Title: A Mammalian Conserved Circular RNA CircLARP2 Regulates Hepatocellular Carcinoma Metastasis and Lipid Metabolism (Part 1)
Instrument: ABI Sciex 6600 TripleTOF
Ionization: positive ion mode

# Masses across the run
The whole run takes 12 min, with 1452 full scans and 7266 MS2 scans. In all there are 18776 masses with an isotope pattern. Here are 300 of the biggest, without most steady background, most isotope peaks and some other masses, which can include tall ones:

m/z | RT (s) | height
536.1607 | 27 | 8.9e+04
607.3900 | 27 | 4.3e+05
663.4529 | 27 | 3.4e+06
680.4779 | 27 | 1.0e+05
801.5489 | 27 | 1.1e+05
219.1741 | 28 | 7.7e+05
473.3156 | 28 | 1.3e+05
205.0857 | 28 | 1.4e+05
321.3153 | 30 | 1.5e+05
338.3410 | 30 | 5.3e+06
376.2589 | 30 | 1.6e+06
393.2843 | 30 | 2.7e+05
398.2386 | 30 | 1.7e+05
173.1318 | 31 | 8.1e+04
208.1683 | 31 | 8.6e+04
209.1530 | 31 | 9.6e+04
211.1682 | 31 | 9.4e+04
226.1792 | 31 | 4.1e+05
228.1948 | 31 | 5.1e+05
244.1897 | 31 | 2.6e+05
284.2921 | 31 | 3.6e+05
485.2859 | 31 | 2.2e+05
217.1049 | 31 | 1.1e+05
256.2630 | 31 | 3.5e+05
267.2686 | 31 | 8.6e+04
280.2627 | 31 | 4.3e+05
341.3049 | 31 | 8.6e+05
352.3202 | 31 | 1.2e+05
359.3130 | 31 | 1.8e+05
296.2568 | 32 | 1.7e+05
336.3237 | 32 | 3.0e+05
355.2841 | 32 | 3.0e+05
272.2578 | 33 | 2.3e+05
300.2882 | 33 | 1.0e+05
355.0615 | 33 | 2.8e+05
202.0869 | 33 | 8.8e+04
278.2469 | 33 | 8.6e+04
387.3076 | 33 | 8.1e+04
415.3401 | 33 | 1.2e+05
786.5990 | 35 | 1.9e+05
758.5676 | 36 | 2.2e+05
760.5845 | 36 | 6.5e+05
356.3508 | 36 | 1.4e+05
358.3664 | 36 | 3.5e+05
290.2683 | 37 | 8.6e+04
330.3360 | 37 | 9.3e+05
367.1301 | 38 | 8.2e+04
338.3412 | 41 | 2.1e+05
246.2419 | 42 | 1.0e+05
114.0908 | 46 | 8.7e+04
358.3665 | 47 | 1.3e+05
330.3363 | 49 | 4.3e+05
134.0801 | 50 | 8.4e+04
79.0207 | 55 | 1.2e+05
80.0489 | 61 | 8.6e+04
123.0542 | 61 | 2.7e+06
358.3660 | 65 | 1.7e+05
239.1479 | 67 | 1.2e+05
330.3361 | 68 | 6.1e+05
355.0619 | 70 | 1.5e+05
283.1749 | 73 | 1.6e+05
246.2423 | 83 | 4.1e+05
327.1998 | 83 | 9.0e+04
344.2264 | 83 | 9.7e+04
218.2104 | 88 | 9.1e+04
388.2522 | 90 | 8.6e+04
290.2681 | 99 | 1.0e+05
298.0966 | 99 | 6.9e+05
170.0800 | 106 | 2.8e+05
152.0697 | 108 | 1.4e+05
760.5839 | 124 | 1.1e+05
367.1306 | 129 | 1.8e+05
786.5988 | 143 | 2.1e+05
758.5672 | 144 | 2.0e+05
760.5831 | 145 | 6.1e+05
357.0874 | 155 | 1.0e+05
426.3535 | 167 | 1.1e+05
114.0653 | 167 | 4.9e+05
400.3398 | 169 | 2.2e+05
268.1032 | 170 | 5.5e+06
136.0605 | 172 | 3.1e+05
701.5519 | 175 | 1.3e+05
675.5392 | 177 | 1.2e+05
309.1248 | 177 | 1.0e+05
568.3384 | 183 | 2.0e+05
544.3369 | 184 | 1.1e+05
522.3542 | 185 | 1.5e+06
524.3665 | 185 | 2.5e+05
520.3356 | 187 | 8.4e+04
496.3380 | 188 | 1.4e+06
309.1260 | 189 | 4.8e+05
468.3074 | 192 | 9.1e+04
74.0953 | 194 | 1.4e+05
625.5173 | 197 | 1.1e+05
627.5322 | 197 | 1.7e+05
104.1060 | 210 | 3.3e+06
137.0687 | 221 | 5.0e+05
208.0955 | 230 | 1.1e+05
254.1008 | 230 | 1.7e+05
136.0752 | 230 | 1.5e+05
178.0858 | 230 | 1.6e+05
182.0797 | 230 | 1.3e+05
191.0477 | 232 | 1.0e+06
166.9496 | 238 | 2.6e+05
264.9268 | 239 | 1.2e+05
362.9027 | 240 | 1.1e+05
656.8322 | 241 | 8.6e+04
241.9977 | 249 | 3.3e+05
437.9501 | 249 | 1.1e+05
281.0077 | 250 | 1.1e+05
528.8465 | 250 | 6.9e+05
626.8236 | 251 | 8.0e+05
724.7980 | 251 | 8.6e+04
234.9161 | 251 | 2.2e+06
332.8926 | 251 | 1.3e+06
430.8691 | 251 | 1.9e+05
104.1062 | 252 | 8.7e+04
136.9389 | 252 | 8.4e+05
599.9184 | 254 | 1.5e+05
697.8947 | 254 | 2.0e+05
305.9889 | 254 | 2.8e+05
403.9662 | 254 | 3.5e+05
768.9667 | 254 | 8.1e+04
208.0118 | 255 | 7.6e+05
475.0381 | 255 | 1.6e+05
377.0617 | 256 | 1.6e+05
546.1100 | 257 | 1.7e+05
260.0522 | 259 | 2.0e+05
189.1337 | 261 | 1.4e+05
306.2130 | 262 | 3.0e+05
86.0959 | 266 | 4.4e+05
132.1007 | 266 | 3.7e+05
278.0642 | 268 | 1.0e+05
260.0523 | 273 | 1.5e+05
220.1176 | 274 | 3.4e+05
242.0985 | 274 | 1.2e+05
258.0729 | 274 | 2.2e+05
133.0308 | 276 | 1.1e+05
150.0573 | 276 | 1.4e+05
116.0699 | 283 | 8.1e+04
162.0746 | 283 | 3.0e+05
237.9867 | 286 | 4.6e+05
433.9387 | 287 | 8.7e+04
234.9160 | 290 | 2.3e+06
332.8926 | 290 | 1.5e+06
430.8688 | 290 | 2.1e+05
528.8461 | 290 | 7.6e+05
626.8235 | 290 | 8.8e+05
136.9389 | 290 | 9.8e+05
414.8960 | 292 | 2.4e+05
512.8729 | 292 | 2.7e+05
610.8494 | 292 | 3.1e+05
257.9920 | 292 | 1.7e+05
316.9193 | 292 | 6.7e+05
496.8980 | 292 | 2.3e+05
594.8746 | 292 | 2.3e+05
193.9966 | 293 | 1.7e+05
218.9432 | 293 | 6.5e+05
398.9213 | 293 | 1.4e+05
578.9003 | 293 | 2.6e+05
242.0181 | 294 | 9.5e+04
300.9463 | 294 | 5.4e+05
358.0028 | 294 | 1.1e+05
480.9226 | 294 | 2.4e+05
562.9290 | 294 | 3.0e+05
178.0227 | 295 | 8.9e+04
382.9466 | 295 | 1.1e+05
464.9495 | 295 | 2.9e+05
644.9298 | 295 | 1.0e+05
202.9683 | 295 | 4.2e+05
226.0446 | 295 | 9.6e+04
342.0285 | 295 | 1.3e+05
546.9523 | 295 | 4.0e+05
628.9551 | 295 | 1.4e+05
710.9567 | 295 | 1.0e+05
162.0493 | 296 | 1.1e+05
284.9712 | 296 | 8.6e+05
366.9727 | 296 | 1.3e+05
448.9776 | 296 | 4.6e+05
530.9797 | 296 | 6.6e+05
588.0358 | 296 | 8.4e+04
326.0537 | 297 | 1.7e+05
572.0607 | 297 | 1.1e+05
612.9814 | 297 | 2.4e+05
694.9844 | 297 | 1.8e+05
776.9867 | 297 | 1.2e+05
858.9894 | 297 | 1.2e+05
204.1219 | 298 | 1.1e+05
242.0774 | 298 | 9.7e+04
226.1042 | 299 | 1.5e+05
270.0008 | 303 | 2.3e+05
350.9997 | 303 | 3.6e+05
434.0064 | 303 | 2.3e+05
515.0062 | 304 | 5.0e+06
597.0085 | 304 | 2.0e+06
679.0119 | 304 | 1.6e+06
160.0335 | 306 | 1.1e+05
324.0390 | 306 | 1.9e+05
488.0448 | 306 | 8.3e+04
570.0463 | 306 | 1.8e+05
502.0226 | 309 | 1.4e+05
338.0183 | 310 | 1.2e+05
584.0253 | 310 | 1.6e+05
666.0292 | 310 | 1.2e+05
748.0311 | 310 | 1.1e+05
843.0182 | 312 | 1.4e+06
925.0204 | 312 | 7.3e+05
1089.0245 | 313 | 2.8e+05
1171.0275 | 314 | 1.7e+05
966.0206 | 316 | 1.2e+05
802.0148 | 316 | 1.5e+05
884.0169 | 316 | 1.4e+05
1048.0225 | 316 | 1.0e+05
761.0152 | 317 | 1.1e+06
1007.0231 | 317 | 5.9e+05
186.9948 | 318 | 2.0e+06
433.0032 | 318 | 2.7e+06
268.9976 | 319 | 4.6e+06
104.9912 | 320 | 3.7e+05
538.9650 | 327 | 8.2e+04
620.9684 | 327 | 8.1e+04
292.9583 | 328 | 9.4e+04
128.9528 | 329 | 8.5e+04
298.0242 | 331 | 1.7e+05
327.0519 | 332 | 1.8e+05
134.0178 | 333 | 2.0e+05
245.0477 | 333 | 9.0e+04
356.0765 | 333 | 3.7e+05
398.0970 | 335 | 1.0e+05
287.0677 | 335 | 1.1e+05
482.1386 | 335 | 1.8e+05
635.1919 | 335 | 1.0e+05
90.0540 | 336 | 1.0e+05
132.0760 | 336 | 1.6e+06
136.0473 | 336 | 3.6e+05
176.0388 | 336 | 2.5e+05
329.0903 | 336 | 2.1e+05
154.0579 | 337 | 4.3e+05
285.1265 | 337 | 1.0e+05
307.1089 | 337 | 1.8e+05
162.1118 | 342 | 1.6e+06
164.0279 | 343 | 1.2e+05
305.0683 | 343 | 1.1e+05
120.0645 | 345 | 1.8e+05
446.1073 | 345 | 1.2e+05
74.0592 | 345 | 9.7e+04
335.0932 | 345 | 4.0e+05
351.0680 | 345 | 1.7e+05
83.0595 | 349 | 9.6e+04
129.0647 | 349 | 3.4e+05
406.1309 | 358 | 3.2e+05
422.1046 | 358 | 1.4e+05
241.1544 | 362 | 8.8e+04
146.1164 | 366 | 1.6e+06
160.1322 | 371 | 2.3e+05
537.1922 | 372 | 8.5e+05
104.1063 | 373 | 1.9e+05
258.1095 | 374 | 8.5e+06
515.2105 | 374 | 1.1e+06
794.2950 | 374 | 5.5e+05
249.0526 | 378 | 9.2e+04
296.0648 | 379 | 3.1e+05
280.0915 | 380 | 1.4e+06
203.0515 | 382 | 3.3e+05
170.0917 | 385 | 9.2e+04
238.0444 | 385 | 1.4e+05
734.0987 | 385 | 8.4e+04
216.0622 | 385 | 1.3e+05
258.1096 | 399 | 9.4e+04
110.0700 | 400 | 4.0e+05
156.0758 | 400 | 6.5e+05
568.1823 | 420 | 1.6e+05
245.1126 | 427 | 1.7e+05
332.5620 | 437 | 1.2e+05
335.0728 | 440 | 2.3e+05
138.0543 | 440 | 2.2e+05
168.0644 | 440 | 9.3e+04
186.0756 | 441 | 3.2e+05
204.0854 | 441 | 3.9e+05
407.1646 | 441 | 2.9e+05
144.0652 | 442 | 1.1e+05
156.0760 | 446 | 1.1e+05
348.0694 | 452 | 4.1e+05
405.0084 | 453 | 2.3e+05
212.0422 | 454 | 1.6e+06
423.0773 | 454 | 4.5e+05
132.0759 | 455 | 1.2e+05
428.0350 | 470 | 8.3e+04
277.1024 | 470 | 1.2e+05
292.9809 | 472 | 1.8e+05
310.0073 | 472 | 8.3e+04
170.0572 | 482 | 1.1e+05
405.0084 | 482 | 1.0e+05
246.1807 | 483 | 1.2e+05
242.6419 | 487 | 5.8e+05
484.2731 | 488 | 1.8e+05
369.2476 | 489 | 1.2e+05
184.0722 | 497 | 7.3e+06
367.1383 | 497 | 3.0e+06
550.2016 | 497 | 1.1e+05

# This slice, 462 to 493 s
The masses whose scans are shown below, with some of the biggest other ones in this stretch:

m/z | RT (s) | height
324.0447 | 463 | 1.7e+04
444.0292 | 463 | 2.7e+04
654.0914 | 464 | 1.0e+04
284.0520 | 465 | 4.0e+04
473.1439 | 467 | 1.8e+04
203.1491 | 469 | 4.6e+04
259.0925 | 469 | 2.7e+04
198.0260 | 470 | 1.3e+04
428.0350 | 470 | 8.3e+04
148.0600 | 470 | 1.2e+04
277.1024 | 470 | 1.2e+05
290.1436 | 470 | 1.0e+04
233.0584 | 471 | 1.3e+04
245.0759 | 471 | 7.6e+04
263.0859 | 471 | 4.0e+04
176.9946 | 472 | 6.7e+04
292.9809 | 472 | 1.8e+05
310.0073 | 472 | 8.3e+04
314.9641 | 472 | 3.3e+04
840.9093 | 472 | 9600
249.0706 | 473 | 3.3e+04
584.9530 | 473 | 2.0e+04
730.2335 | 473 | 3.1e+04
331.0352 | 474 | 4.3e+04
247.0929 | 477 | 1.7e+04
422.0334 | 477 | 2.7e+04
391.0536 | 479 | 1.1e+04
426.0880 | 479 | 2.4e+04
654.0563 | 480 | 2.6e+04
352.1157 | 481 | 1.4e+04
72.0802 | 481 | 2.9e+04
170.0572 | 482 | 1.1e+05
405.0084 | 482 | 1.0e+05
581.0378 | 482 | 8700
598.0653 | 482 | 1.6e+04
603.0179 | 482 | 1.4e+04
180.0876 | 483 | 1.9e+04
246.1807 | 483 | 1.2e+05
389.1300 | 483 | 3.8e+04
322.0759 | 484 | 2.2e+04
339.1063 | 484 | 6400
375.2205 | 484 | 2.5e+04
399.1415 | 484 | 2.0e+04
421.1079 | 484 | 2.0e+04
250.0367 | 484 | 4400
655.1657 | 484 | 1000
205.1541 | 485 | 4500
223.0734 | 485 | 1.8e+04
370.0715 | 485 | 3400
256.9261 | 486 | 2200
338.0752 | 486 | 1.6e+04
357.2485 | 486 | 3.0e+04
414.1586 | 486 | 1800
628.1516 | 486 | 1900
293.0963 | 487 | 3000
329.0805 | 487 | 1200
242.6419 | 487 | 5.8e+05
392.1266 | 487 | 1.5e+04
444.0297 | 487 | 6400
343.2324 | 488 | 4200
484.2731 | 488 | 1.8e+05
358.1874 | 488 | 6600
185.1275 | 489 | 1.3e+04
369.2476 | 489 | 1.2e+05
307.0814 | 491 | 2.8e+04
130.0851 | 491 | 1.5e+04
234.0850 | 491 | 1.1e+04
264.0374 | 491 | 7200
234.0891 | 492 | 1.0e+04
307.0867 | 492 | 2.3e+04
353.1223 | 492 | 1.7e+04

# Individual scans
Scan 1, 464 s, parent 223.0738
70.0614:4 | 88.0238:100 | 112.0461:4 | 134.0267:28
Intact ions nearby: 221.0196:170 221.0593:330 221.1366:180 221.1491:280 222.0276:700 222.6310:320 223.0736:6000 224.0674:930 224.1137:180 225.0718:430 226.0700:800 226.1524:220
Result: Tentative composition C7H15N2O4S+. This spectrum alone may not be enough to confirm it. Much of the strong signal is not assigned to this ion.

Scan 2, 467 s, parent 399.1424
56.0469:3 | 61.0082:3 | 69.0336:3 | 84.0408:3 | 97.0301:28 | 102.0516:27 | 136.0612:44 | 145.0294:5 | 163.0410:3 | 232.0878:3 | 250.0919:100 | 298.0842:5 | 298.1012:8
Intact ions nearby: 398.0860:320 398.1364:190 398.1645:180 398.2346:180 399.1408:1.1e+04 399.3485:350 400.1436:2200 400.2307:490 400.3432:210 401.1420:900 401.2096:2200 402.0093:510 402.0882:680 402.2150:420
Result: Neutral formula C15H22N6O5S ([M+H]+); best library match S-adenosyl-L-methionine, SMILES C[S+](CCC(N)C(=O)[O-])CC1OC(n2cnc3c(N)ncnc32)C(O)C1O. Class: Nucleosides, nucleotides, and analogues / 5-deoxyribonucleosides.
Peak assignments:
  69.0336 = C4H5O+
  250.0919 = C10H12N5O3+ from *CC1OC(n2cnc3c(N)ncnc32)C(O)C1O

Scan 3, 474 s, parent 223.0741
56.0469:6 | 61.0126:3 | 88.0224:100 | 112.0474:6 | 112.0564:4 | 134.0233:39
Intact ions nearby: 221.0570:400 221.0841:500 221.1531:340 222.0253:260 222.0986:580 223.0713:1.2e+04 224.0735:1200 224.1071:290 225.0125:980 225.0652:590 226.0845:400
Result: Neutral formula C7H14N2O4S ([M+H]+); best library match Cystathionine, SMILES NC(CCSCC(N)C(=O)O)C(=O)O. No standard was run, so an isomer is possible. Belongs to Organic acids and derivatives / Carboxylic acids and derivatives.
Peak assignments:
  88.0224 = C3H6NS+ loss of C4H9NO4

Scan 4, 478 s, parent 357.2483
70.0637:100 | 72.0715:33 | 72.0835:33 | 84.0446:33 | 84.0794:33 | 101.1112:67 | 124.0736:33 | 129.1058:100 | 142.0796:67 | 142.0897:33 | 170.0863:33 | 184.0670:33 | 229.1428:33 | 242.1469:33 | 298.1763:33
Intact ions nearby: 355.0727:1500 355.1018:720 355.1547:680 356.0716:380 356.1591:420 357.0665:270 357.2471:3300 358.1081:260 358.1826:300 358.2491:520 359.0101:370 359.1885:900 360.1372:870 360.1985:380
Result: Tentative composition C17H33N4O4+. This spectrum alone may not be enough to confirm it.

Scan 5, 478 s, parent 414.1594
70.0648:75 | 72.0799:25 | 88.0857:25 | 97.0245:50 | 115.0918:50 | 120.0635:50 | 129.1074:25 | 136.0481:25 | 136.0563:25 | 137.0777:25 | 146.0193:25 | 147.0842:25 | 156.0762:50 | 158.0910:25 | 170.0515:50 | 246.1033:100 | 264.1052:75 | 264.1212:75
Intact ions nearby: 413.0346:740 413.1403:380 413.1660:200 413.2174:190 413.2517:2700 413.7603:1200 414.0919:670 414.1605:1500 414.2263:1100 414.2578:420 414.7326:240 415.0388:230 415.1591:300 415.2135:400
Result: Small ions: 88.0857 C3H10N3+, 72.0799 C4H10N+, 70.0648 C4H8N+. The spectrum may be mixed.

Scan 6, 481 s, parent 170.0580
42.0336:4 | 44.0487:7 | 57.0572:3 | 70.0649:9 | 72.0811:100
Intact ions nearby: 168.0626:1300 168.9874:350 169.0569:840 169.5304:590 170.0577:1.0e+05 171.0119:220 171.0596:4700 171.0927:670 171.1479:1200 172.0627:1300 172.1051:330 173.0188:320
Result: [M+H]+ of C4H12NO4P, probably Demanyl phosphate, CN(C)CCOP(=O)(O)O. Estimated probability 0.79. Class: Organic phosphoric acids and derivatives.
Peak assignments:
  42.0336 = C2H4N+
  44.0487 = C2H6N+ loss of C2H7O4P
  70.0649 = C4H8N+
  72.0811 = C4H10N+ from *CCN(C)C
Chance of each structure for C4H12NO4P [M+H]+:
  Demanyl phosphate, CN(C)CCOP(=O)(O)O (79%)
  something else (21%)

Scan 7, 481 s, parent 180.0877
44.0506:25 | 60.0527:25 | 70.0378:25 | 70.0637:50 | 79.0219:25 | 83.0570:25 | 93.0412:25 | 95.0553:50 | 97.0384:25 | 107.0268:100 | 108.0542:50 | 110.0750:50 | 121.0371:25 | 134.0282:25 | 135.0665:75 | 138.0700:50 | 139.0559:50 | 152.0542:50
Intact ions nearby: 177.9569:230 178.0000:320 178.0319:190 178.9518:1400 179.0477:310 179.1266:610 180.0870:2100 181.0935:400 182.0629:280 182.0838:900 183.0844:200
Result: Neutral losses: CH3NO to 135.0665. Small ions: 70.0637 C4H8N+, 44.0506 C2H6N+.

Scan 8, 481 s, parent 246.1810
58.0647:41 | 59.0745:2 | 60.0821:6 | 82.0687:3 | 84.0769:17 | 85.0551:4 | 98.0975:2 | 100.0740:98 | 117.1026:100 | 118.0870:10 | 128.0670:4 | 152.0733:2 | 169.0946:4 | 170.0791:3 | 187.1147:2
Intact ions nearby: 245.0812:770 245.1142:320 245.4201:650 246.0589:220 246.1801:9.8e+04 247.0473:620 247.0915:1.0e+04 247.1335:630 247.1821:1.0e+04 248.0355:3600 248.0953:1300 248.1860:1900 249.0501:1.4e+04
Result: Tentative composition C11H24N3O3+. Another ion of the same compound would help confirm this. Estimated probability 0.81.
Peak assignments:
  58.0647 = C3H8N+ loss of C8H16N2O3
  60.0821 = C3H10N+ loss of C8H14N2O3
  117.1026 = C5H13N2O+ loss of C6H11NO2
  118.0870 = C5H12NO2+ loss of C6H12N2O

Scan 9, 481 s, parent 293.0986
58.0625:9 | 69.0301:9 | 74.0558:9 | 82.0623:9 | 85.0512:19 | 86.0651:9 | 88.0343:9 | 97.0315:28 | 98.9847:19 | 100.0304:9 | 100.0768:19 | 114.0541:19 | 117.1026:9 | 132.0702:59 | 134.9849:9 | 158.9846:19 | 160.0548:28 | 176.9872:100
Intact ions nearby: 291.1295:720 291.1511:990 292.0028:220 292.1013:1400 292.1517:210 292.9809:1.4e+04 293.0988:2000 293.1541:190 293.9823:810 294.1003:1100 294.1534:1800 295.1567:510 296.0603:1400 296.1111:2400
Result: Small ions: 117.1026 C5H13N2O+, 100.0768 C5H10NO+. The spectrum may be mixed.

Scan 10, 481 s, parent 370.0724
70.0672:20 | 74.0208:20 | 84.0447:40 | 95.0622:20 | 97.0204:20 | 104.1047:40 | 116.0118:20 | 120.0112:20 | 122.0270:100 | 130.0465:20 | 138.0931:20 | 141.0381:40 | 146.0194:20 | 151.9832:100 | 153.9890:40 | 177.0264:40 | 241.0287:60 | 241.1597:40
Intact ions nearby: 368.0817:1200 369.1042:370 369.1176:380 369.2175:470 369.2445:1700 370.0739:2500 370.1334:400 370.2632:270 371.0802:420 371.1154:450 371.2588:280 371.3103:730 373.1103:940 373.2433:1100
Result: Tentative composition C11H20N3O7S2+. A better scan would help confirm this. Estimated probability 0.86.
Peak assignments:
  84.0447 = C4H6NO+
  120.0112 = C3H6NO2S+
  122.0270 = C3H8NO2S+
  146.0194 = C3H4N3O4+
  153.9890 = C4N3O4+

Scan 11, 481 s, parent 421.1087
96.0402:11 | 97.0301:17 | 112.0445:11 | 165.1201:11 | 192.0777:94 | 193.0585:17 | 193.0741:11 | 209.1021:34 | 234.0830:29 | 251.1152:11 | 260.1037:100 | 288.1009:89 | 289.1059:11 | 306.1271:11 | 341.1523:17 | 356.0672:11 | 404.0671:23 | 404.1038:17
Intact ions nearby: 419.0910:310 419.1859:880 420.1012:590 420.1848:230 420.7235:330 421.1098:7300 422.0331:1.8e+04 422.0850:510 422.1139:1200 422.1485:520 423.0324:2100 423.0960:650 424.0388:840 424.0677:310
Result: C10H28N2NaO10P2+; most likely C5H14NO5P as [2M+Na]+. No structure assigned. Another ion of the same compound would help confirm this. Estimated probability 0.79.
Peak assignments:
  209.1021 = C8H17O6+

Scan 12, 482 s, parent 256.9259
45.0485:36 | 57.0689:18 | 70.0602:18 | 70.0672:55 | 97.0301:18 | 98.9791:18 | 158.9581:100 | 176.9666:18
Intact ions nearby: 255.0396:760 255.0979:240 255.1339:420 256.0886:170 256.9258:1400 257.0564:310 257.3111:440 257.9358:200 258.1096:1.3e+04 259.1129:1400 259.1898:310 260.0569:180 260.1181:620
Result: Reads as inorganic or metal-containing ion. A better scan would help confirm this. Estimated probability 0.78. The spectrum may be mixed.

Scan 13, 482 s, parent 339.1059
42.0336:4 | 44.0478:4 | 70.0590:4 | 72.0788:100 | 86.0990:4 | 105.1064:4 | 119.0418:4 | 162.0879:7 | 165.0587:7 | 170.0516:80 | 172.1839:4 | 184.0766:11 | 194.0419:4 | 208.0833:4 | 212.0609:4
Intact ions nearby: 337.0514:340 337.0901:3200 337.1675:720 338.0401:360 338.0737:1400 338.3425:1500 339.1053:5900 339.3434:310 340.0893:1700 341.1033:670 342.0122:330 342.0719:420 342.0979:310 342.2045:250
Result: Comes out with scan 6, and the two masses fit one molecule, C4H12NO4P, as [M+H]+ there and [2M+H]+ here. So this ion is probably C8H25N2O8P2+.

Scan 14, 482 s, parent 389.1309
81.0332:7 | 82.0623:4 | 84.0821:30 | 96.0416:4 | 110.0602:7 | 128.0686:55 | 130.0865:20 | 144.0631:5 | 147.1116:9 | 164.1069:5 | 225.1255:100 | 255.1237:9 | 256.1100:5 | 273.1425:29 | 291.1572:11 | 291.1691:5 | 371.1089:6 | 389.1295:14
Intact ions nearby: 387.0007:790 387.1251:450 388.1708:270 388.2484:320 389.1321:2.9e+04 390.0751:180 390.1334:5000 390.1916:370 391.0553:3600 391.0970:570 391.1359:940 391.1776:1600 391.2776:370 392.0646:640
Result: C12H26N2O10P+; most likely C12H25N2O10P as [M+H]+. No structure assigned. Estimated probability 0.79.
Peak assignments:
  81.0332 = C5H5O+
  84.0821 = C5H10N+
  110.0602 = C6H8NO+
  130.0865 = C6H12NO2+
  147.1116 = C6H15N2O2+
  164.1069 = C10H14NO+
  225.1255 = C9H22O4P+ loss of C3H4N2O6
  291.1572 = C12H23N2O6+ loss of H3PO4
  389.1295 = precursor

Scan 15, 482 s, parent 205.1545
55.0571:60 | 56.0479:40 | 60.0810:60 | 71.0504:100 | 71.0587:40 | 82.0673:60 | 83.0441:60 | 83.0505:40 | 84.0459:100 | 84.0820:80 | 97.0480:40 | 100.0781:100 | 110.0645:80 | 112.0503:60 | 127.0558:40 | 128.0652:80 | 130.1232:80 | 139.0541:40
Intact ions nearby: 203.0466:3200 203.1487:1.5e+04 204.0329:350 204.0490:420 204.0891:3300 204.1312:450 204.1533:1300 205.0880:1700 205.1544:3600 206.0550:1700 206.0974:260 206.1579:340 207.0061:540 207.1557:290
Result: The ion is C9H21N2O3+. A better scan would help confirm this. Much of the strong signal is not assigned to this ion.

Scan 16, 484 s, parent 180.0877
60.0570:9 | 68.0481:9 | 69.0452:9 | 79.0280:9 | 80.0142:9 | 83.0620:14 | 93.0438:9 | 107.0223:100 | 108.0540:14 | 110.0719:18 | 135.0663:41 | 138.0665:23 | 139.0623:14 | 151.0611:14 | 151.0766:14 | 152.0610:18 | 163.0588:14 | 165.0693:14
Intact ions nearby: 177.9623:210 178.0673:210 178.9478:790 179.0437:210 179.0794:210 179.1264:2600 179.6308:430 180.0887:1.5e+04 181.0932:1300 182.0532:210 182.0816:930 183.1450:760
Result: The ion is C7H10N5O+. Estimated probability 0.97.
Peak assignments:
  68.0481 = C4H6N+ loss of C3H4N4O
  69.0452 = C3H5N2+ loss of C4H5N3O
  79.0280 = C4H3N2+ loss of C3H7N3O
  80.0142 = C4H2NO+ loss of C3H8N4
  93.0438 = C5H5N2+ loss of C2H5N3O
  108.0540 = C5H6N3+ loss of C2H4N2O
  110.0719 = C5H8N3+ loss of C2H2N2O
  135.0663 = C6H7N4+ loss of CH3NO
  138.0665 = C6H8N3O+ loss of CH2N2
  139.0623 = C5H7N4O+ loss of C2H3N
  151.0611 = C6H7N4O+ loss of CH3N
Chance of each structure for C7H9N5O [M+H]+:
  7-deaza-7-aminomethyl-guanine, NCc1c[nH]c2[nH]c(N)nc(=O)c12 (7%)
  2-amino-7-methyl-6,7-dihydro-3H-pteridin-4-one, CC1CN=c2c(nc(N)[nH]c2=O)=N1 (4%)
  2-amino-7-methyl-7,8-dihydro-3H-pteridin-4-one, CC1C=Nc2c(nc(N)[nH]c2=O)N1 (3%)
  something else (86%)

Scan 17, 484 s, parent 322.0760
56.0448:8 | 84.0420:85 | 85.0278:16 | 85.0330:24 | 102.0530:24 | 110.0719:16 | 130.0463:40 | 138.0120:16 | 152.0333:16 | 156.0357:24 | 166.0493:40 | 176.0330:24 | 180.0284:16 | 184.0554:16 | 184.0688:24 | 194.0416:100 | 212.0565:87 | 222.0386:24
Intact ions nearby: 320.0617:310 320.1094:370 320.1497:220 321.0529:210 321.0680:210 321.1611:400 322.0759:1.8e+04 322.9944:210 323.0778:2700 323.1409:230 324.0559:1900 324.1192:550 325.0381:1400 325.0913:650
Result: C11H16NO10+; most likely C11H15NO10 as [M+H]+. No structure assigned. Estimated probability 0.92. Class: Carboxylic acids and derivatives.
Peak assignments:
  85.0278 = C4H5O2+
  152.0333 = C7H6NO3+ loss of C4H10O7
  166.0493 = C8H8NO3+ loss of C3H8O7
  176.0330 = C9H6NO3+
  180.0284 = C8H6NO4+
  212.0565 = C9H10NO5+ loss of C2H6O5
  222.0386 = C10H8NO5+

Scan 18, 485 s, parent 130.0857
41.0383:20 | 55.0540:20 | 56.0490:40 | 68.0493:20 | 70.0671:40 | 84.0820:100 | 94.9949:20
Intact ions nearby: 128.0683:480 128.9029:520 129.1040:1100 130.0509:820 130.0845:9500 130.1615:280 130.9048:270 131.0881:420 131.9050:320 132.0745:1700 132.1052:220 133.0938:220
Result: C6H12NO2+; most likely C6H11NO2 as [M+H]+. No structure assigned. Estimated probability 0.95. Class: Carboxylic acids and derivatives.
Peak assignments:
  41.0383 = C3H5+ loss of C3H7NO2
  55.0540 = C4H7+ loss of C2H5NO2
  56.0490 = C3H6N+ loss of C3H6O2
  68.0493 = C4H6N+ loss of C2H6O2
  84.0820 = C5H10N+ loss of CH2O2
Chance of each structure for C6H11NO2 [M+H]+:
  Pipecolic acid, O=C(O)C1CCCCN1 (40%)
  3-propylaziridine-2-carboxylic acid, CCCC1NC1C(=O)O (3%)
  something else (57%)

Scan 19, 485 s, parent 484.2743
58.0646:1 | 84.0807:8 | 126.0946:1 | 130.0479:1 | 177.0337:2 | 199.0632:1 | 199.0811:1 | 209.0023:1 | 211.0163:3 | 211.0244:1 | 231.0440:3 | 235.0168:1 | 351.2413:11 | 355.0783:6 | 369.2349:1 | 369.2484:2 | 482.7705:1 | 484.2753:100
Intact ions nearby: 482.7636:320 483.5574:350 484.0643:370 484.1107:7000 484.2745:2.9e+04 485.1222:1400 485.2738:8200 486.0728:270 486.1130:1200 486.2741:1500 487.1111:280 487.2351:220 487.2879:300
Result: Small ions: 84.0807 C5H10N+, 58.0646 C3H8N+.

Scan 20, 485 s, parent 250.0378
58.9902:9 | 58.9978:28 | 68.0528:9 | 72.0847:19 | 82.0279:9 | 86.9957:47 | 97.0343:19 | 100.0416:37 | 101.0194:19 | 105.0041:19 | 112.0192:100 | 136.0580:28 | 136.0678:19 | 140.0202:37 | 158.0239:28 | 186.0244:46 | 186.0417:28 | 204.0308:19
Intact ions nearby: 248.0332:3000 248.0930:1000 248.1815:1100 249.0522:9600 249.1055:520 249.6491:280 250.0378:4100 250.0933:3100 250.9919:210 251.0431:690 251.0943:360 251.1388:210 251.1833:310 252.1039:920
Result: Tentative composition C8H12NO6S+.

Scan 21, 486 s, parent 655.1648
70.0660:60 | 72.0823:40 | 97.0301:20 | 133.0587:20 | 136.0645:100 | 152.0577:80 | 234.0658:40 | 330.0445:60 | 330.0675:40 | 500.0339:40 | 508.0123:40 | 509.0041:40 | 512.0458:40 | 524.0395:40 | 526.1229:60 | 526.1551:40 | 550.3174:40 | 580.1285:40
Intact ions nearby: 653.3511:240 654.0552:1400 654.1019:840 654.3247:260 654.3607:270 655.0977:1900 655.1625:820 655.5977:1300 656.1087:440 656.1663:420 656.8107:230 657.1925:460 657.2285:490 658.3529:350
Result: Neutral losses: C5H7NO3 to 526.1229. Small ions: 70.0660 C4H8N+. The spectrum may be mixed.

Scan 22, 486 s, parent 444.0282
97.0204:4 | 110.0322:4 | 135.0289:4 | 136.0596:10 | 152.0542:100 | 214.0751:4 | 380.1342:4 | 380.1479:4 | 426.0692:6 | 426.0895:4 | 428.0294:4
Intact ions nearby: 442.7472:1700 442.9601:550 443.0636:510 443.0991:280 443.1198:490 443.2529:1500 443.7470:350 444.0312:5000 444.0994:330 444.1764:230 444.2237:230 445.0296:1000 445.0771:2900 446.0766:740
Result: Tentatively Guanosine diphosphate, Nc1nc(=O)c2ncn(C3OC(COP(=O)(O)OP(=O)(O)O)C(O)C3O)c2[nH]1 (C10H15N5O11P2, [M+H]+). Estimated probability 0.68. Class: Purine nucleotides.
Peak assignments:
  136.0596 = C4H10NO4+
  152.0542 = C4H10NO5+
Chance of each structure for C10H15N5O11P2 [M+H]+:
  Guanosine diphosphate, Nc1nc(=O)c2ncn(C3OC(COP(=O)(O)OP(=O)(O)O)C(O)C3O)c2[nH]1 (68%)
  something else (32%)

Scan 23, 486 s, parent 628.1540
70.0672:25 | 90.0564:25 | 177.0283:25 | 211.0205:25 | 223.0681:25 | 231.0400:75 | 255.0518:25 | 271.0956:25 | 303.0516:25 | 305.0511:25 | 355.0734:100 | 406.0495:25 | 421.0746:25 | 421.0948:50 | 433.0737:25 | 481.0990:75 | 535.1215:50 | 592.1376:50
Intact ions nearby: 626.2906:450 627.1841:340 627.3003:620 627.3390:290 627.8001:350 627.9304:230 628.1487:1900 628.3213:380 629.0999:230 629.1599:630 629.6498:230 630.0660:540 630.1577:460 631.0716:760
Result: Neutral losses: 2 H2O to 592.1376. The spectrum may be mixed.

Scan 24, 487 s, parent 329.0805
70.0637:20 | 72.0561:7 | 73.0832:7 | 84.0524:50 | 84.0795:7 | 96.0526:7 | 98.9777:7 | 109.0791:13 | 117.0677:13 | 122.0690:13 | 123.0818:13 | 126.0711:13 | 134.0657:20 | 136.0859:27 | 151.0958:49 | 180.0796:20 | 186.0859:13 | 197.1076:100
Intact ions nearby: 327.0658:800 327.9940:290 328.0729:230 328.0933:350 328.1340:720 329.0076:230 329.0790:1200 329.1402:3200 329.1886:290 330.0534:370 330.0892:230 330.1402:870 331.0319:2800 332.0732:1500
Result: Small ions: 123.0818 C8H11O+, 84.0795 C5H10N+, 70.0637 C4H8N+. The spectrum may be mixed.

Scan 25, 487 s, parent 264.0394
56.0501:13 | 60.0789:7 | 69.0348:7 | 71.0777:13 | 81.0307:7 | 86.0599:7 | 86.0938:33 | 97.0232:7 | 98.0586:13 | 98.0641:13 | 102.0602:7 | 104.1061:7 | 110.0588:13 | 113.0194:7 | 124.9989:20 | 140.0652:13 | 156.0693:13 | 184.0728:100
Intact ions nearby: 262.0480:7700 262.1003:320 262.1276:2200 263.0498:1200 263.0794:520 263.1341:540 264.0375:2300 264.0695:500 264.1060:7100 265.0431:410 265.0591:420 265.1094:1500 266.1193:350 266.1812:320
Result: Neutral losses: HPO3 to 184.0728. Small ions: 86.0599 C4H8NO+, 69.0348 C4H5O+, 56.0501 C3H6N+. The spectrum may be mixed.

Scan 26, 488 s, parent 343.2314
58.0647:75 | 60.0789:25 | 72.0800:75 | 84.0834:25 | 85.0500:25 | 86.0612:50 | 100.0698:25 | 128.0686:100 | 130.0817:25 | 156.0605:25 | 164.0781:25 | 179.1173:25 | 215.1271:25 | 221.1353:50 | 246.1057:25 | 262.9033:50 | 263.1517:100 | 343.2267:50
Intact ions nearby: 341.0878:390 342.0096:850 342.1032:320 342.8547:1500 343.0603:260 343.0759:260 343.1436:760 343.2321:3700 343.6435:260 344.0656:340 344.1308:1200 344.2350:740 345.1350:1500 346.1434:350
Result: Small ions: 86.0612 C4H8NO+, 72.0800 C4H10N+, 58.0647 C3H8N+. The spectrum may be mixed.

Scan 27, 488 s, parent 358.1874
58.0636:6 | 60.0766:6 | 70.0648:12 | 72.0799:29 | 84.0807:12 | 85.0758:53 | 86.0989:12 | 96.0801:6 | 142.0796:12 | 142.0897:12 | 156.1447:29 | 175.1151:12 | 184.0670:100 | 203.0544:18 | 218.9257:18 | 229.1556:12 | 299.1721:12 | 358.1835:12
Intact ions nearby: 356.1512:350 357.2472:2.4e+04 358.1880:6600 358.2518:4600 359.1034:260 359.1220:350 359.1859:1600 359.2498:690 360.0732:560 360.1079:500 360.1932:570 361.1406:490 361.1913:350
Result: Small ions: 85.0758 C4H9N2+, 84.0807 C5H10N+, 72.0799 C4H10N+, 70.0648 C4H8N+, 58.0636 C3H8N+.

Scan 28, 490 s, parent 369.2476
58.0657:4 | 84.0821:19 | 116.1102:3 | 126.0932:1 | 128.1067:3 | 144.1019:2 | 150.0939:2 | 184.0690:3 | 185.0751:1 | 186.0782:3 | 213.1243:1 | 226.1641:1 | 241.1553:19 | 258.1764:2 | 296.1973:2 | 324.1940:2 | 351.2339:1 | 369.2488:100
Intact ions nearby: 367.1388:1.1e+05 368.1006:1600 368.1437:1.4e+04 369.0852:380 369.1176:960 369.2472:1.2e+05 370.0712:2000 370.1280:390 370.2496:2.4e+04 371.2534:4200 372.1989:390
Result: Tentative composition C18H33N4O4+. Estimated probability 0.81.
Peak assignments:
  58.0657 = C3H8N+
  84.0821 = C5H10N+
  128.1067 = C7H14NO+
  144.1019 = C7H14NO2+
  241.1553 = C12H21N2O3+ loss of C6H12N2O
  296.1973 = C15H26N3O3+ loss of C3H7NO
  324.1940 = C16H26N3O4+ loss of C2H7N
  369.2488 = precursor

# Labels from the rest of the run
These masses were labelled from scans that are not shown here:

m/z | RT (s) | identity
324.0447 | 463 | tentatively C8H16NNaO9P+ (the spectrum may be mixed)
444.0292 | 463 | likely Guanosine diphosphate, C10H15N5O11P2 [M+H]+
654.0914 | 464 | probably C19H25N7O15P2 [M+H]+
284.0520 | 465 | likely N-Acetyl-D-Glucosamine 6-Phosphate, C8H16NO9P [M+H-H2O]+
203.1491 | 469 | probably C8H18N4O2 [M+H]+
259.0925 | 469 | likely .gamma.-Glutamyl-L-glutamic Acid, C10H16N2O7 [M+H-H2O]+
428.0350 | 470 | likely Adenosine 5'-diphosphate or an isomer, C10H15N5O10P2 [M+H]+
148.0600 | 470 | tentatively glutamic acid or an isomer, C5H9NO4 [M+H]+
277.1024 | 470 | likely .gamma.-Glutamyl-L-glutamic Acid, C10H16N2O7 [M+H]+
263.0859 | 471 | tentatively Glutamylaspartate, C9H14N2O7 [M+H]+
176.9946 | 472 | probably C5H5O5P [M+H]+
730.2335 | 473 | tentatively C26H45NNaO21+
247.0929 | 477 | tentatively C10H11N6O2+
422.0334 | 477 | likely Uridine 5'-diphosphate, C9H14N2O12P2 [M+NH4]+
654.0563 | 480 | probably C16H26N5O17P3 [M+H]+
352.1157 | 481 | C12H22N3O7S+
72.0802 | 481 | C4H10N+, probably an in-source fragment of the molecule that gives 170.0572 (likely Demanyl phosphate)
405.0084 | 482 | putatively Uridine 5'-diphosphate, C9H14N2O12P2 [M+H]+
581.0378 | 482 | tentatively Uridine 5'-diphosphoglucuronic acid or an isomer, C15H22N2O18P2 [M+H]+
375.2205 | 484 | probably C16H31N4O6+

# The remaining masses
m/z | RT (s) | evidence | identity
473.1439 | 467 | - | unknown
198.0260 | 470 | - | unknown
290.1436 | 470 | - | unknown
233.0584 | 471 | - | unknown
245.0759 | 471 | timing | probably [M+H-H2O]+ of the molecule that gives 263.0859 (tentatively Glutamylaspartate)
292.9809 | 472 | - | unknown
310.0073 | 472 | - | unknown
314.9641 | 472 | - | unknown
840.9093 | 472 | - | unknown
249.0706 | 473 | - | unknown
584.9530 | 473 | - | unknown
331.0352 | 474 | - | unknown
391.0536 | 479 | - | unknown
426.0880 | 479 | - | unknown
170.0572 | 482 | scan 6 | likely Demanyl phosphate, C4H12NO4P [M+H]+
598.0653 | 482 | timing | probably [M+NH4]+ of the molecule that gives 581.0378 (tentatively Uridine 5'-diphosphoglucuronic acid or an isomer)
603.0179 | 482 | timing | probably [M+Na]+ of the molecule that gives 581.0378 (tentatively Uridine 5'-diphosphoglucuronic acid or an isomer)
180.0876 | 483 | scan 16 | C7H10N5O+
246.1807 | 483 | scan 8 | tentatively C11H24N3O3+
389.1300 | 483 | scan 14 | probably C12H25N2O10P [M+H]+
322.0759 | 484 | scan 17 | probably C11H15NO10 [M+H]+
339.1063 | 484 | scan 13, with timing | probably [2M+H]+ of the molecule that gives 170.0572 (likely Demanyl phosphate)
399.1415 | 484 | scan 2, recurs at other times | putatively S-adenosyl-L-methionine, C15H22N6O5S [M+H]+ (perhaps background, or a peak's tail)
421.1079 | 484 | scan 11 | probably C5H14NO5P [2M+Na]+
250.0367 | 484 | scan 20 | tentatively C8H12NO6S+
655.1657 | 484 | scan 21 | unknown
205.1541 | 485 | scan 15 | probably C9H21N2O3+ (the spectrum may be mixed)
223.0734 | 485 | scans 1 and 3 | putatively Cystathionine, C7H14N2O4S [M+H]+
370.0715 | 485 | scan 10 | tentatively C11H20N3O7S2+
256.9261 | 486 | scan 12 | probably an inorganic or metal-containing ion
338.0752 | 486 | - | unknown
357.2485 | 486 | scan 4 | tentatively C17H33N4O4+
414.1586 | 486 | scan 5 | unknown
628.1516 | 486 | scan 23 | unknown
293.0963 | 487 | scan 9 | unknown
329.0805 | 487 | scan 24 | unknown
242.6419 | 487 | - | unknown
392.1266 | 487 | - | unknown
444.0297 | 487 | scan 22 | tentatively Guanosine diphosphate, C10H15N5O11P2 [M+H]+
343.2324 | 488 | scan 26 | unknown
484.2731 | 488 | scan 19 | unknown
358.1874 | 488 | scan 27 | unknown
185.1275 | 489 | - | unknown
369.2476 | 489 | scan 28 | tentatively C18H33N4O4+
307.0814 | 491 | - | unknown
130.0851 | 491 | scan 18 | probably C6H11NO2 [M+H]+
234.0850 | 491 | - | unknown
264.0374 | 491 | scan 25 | unknown
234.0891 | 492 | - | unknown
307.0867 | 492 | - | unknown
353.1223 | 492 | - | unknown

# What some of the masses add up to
- At 471 s, 2 masses probably come from one molecule, tentatively Glutamylaspartate (C9H14N2O7): 263.0859 [M+H]+ and 245.0759 [M+H-H2O]+.
- At 482 s, 3 masses probably come from one molecule, likely Demanyl phosphate (C4H12NO4P): 170.0572 [M+H]+, 339.1063 [2M+H]+ and 72.0802 fragment.
- At 482 s, 3 masses probably come from one molecule, tentatively Uridine 5'-diphosphoglucuronic acid or an isomer (C15H22N2O18P2): 581.0378 [M+H]+, 603.0179 [M+Na]+ and 598.0653 [M+NH4]+.